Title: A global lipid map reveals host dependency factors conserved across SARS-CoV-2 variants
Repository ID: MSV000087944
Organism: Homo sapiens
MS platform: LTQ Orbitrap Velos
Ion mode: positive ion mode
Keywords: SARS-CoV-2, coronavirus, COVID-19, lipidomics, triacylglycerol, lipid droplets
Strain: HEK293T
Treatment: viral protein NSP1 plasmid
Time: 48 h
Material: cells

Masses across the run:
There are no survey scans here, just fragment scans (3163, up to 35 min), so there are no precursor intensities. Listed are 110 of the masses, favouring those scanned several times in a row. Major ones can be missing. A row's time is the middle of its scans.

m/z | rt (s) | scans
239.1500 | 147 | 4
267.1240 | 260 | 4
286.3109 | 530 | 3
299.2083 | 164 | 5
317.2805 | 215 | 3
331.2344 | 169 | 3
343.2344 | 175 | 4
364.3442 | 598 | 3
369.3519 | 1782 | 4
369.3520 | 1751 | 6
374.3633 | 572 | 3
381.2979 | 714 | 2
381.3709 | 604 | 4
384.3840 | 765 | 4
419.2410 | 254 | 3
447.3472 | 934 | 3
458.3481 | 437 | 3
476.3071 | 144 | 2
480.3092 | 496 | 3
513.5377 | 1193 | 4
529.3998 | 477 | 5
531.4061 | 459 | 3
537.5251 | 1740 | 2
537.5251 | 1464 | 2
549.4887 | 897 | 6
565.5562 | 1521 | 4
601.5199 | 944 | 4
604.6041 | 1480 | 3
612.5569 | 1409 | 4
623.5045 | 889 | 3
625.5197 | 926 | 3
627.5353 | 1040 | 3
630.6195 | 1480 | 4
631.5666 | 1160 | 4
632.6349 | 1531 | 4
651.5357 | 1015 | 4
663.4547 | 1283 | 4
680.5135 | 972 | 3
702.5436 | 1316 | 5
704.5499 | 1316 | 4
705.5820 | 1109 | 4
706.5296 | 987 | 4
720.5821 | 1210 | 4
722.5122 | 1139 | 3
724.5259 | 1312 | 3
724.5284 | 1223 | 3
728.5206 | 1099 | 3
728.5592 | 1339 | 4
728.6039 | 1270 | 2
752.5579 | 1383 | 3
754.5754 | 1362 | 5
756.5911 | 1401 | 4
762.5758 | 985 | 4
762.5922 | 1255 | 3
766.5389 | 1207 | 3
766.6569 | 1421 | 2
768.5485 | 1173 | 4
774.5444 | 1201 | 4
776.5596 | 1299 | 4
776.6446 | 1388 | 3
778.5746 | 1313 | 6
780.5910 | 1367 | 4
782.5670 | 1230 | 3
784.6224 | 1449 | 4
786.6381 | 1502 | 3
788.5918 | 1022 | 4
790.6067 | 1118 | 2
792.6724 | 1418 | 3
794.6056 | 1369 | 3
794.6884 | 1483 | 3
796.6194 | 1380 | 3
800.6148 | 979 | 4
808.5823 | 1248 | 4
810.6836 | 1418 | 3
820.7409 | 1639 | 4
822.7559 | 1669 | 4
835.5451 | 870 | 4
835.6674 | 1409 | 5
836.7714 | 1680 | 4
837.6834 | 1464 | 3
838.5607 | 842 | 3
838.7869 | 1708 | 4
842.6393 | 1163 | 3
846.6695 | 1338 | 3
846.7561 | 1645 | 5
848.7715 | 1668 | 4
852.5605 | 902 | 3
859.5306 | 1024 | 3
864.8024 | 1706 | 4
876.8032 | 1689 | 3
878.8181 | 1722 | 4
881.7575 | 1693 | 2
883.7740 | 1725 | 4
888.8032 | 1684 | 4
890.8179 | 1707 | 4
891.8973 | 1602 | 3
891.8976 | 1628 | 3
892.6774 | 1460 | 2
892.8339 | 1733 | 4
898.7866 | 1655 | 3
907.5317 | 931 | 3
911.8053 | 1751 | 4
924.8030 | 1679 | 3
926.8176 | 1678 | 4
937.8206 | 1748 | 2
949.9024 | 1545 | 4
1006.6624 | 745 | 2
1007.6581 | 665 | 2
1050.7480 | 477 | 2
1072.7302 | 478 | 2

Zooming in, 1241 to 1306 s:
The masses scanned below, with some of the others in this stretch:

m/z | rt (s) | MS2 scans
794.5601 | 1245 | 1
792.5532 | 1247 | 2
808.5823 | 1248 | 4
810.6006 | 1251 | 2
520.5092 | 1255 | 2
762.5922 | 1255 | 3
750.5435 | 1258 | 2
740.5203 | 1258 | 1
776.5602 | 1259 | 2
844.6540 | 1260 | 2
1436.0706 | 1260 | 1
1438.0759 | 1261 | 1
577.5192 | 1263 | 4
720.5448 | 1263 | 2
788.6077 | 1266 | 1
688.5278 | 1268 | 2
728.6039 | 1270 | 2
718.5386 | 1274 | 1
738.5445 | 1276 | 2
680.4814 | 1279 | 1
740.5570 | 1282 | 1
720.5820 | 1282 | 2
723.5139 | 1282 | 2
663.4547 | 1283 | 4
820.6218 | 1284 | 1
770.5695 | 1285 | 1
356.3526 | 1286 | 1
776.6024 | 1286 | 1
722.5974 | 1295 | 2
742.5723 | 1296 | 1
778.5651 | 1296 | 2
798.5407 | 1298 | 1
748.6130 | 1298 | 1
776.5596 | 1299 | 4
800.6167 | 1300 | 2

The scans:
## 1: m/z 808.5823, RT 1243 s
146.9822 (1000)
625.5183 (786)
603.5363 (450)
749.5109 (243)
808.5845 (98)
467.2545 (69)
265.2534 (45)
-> Composition C44H84NNaO8P+; not identified further. Likely class: Glycerophospholipids.
Fragment ions: m/z 808.5845 C44H84NNaO8P+ precursor | m/z 749.5109 C41H75NaO8P+ loss of C3H9N | m/z 603.5363 C39H71O4+ | m/z 467.2545 C23H41NaO6P+ | m/z 265.2534 C18H33O+ | m/z 146.9822 C2H5NaO4P+

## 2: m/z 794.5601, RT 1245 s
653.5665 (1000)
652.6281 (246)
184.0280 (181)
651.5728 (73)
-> Best ion formula, uncertain: C45H79NO8P+. What was isolated is the M+2 isotope of that ion.

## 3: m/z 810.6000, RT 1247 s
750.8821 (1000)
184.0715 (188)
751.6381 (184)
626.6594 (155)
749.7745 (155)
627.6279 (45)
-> Best ion formula, uncertain: C46H85NO8P+. Some main peaks are unassigned, so the spectrum may be mixed.

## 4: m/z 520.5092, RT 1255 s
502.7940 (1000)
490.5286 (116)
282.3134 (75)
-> Likely inorganic or metal-containing ion. This scan alone may not settle the call.

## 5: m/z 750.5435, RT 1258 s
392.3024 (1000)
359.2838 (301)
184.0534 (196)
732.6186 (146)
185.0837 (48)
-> Best ion formula, uncertain: C43H77NO7P+.

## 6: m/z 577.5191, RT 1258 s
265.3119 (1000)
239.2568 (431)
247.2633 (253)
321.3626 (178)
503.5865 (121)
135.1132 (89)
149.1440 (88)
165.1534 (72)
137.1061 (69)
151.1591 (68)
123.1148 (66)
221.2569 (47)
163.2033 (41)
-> Composition C37H69O4+; not identified further. This scan alone may not settle the call. Some main peaks are unassigned, so the spectrum may be mixed.

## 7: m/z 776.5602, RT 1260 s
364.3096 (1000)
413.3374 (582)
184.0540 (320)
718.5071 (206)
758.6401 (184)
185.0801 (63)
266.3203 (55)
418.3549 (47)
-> Best ion formula, uncertain: C45H79NO7P+. This scan alone may not settle the call.

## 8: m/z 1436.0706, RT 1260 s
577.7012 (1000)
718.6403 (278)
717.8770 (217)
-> Best ion formula, uncertain: C78H153N2O16P2+. This ion alone may not settle the call. Some main peaks are unassigned, so the spectrum may be mixed.

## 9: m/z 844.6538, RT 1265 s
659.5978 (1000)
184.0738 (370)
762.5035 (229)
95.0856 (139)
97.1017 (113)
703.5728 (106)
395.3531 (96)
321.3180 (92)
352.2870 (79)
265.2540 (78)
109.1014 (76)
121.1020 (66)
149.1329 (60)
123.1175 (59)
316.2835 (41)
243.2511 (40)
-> Low-mass fragments fit 149.1329 C11H17+, 123.1175 C9H15+, 109.1014 C8H13+, 97.1017 C7H13+, 95.0856 C7H11+.

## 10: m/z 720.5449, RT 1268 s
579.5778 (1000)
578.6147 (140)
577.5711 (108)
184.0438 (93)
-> Best ion formula, uncertain: C39H77NO8P+. What was isolated is the M+2 isotope of that ion.

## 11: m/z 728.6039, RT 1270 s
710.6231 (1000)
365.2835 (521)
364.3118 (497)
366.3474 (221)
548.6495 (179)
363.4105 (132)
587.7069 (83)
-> Composition C42H82NO8+; not identified further. This scan alone may not settle the call. Some main peaks are unassigned, so the spectrum may be mixed.

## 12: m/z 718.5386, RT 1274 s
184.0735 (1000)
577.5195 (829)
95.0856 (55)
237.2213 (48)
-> Composition C39H77NO8P+; not identified further. Likely class: Glycerophospholipids.
Fragment ions: m/z 577.5195 C37H69O4+ | m/z 237.2213 C16H29O+ | m/z 184.0735 C5H15NO4P+ | m/z 95.0856 C7H11+

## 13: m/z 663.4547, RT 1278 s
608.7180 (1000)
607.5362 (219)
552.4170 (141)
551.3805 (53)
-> Composition C42H64O4P+; not identified further. This scan alone may not settle the call. Some main peaks are unassigned, so the spectrum may be mixed.

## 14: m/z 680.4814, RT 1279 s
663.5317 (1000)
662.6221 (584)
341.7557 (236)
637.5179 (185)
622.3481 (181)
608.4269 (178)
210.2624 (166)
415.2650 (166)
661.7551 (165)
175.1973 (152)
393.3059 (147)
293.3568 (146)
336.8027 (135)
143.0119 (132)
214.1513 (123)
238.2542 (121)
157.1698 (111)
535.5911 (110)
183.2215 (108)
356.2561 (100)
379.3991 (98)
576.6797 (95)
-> Best ion formula, uncertain: C42H67NO4P+. This ion alone may not settle the call. Some main peaks are unassigned, so the spectrum may be mixed.

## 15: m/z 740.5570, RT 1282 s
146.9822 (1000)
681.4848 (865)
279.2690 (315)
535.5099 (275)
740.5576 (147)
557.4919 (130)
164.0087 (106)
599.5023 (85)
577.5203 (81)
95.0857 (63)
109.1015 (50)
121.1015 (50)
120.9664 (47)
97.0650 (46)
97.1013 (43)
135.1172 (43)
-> C40H80NNaO7P+; most likely C40H80NO7P as [M+Na]+. No structure assigned. Likely class: Glycerophospholipids.
Fragment ions: m/z 740.5576 C40H80NNaO7P+ precursor | m/z 681.4848 C37H71NaO7P+ loss of C3H9N | m/z 577.5203 C37H69O4+ | m/z 535.5099 C35H67O3+ | m/z 279.2690 C19H35O+ | m/z 164.0087 C2H8NNaO4P+ | m/z 146.9822 C2H5NaO4P+ | m/z 135.1172 C10H15+ | m/z 121.1015 C9H13+ | m/z 109.1015 C8H13+ | m/z 97.1013 C7H13+ | m/z 97.0650 C6H9O+ | m/z 95.0857 C7H11+

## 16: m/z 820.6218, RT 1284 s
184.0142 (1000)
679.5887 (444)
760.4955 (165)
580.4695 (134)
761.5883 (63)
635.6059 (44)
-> Best ion formula, uncertain: C48H87NO7P+. This scan alone may not settle the call.
Fragment ions: m/z 580.4695 C31H67NO6P+

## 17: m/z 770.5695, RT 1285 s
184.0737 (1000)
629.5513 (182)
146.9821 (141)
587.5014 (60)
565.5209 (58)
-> Best ion formula, uncertain: C43H81NO8P+. Likely class: Glycerophospholipids. This scan alone may not settle the call.
Fragment ions: m/z 629.5513 C41H73O4+ | m/z 565.5209 C36H69O4+ | m/z 184.0737 C5H15NO4P+

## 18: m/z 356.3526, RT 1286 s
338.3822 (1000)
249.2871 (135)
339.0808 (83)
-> Composition C22H46NO2+; not identified further. Some main peaks are unassigned, so the spectrum may be mixed.

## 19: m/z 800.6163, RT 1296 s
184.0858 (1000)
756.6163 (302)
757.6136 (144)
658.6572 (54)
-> Best ion formula, uncertain: C45H87NO8P+. This scan alone may not settle the call.
Fragment ions: m/z 757.6136 C44H86O7P+ loss of HNCO

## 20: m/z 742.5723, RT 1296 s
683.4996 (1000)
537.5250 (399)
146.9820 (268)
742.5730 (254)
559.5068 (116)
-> C40H82NNaO7P+; most likely C40H82NO7P as [M+Na]+. No structure assigned. Likely class: Glycerophospholipids.
Fragment ions: m/z 742.5730 C40H82NNaO7P+ precursor | m/z 683.4996 C37H73NaO7P+ loss of C3H9N | m/z 559.5068 C35H68NaO3+ | m/z 537.5250 C35H69O3+ | m/z 146.9820 C2H5NaO4P+

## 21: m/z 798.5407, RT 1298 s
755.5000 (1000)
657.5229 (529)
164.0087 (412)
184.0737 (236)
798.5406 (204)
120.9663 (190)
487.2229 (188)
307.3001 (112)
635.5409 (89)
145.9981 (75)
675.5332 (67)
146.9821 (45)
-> Composition C45H78NNaO7P+; not identified further. Likely class: Glycerophospholipids.
Fragment ions: m/z 798.5406 C45H78NNaO7P+ precursor | m/z 755.5000 C43H73NaO7P+ loss of C2H5N | m/z 635.5409 C43H71O3+ | m/z 487.2229 C25H37NaO6P+ | m/z 307.3001 C21H39O+ | m/z 164.0087 C2H8NNaO4P+ | m/z 146.9821 C2H5NaO4P+ | m/z 145.9981 C2H6NNaO3P+

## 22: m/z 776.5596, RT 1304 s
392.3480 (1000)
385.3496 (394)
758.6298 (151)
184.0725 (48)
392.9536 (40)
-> Composition C45H79NO7P+; not identified further. This scan alone may not settle the call. Some main peaks are unassigned, so the spectrum may be mixed.

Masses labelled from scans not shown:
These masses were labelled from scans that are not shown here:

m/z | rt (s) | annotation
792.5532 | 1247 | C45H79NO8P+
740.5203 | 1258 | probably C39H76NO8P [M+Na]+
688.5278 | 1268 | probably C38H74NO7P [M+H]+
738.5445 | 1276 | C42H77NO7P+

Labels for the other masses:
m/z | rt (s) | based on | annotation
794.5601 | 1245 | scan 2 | perhaps an isotope peak of C45H79NO8P+
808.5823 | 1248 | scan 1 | C44H84NNaO8P+
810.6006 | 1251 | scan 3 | tentatively C46H85NO8P+ (the spectrum may be mixed)
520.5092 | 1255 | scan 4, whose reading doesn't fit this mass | not assigned
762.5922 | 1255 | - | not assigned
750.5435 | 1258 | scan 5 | tentatively C43H77NO7P+
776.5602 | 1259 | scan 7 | tentatively C45H79NO7P+
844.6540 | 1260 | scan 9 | not assigned
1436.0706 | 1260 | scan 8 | tentatively C78H153N2O16P2+ (the spectrum may be mixed)
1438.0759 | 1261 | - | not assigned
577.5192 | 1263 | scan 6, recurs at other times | probably C37H69O4+ (the spectrum may be mixed) (perhaps background, or a peak's tail)
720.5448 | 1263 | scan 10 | perhaps an isotope peak of C39H77NO8P+
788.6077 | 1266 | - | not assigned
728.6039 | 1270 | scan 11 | probably C42H82NO8+ (the spectrum may be mixed)
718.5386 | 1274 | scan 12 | C39H77NO8P+
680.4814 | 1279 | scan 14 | tentatively C42H67NO4P+ (the spectrum may be mixed)
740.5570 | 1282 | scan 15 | probably C40H80NO7P [M+Na]+
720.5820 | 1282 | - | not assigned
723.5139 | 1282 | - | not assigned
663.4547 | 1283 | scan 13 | probably C42H64O4P+ (the spectrum may be mixed)
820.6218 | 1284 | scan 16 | tentatively C48H87NO7P+
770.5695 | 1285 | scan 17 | tentatively C43H81NO8P+
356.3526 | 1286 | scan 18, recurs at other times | probably C22H46NO2+ (the spectrum may be mixed) (perhaps background, or a peak's tail)
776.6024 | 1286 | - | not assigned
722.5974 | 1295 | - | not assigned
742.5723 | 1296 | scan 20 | probably C40H82NO7P [M+Na]+
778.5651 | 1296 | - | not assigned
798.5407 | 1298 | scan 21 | C45H78NNaO7P+
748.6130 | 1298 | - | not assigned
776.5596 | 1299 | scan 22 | probably C45H79NO7P+ (the spectrum may be mixed)
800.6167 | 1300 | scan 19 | tentatively C45H87NO8P+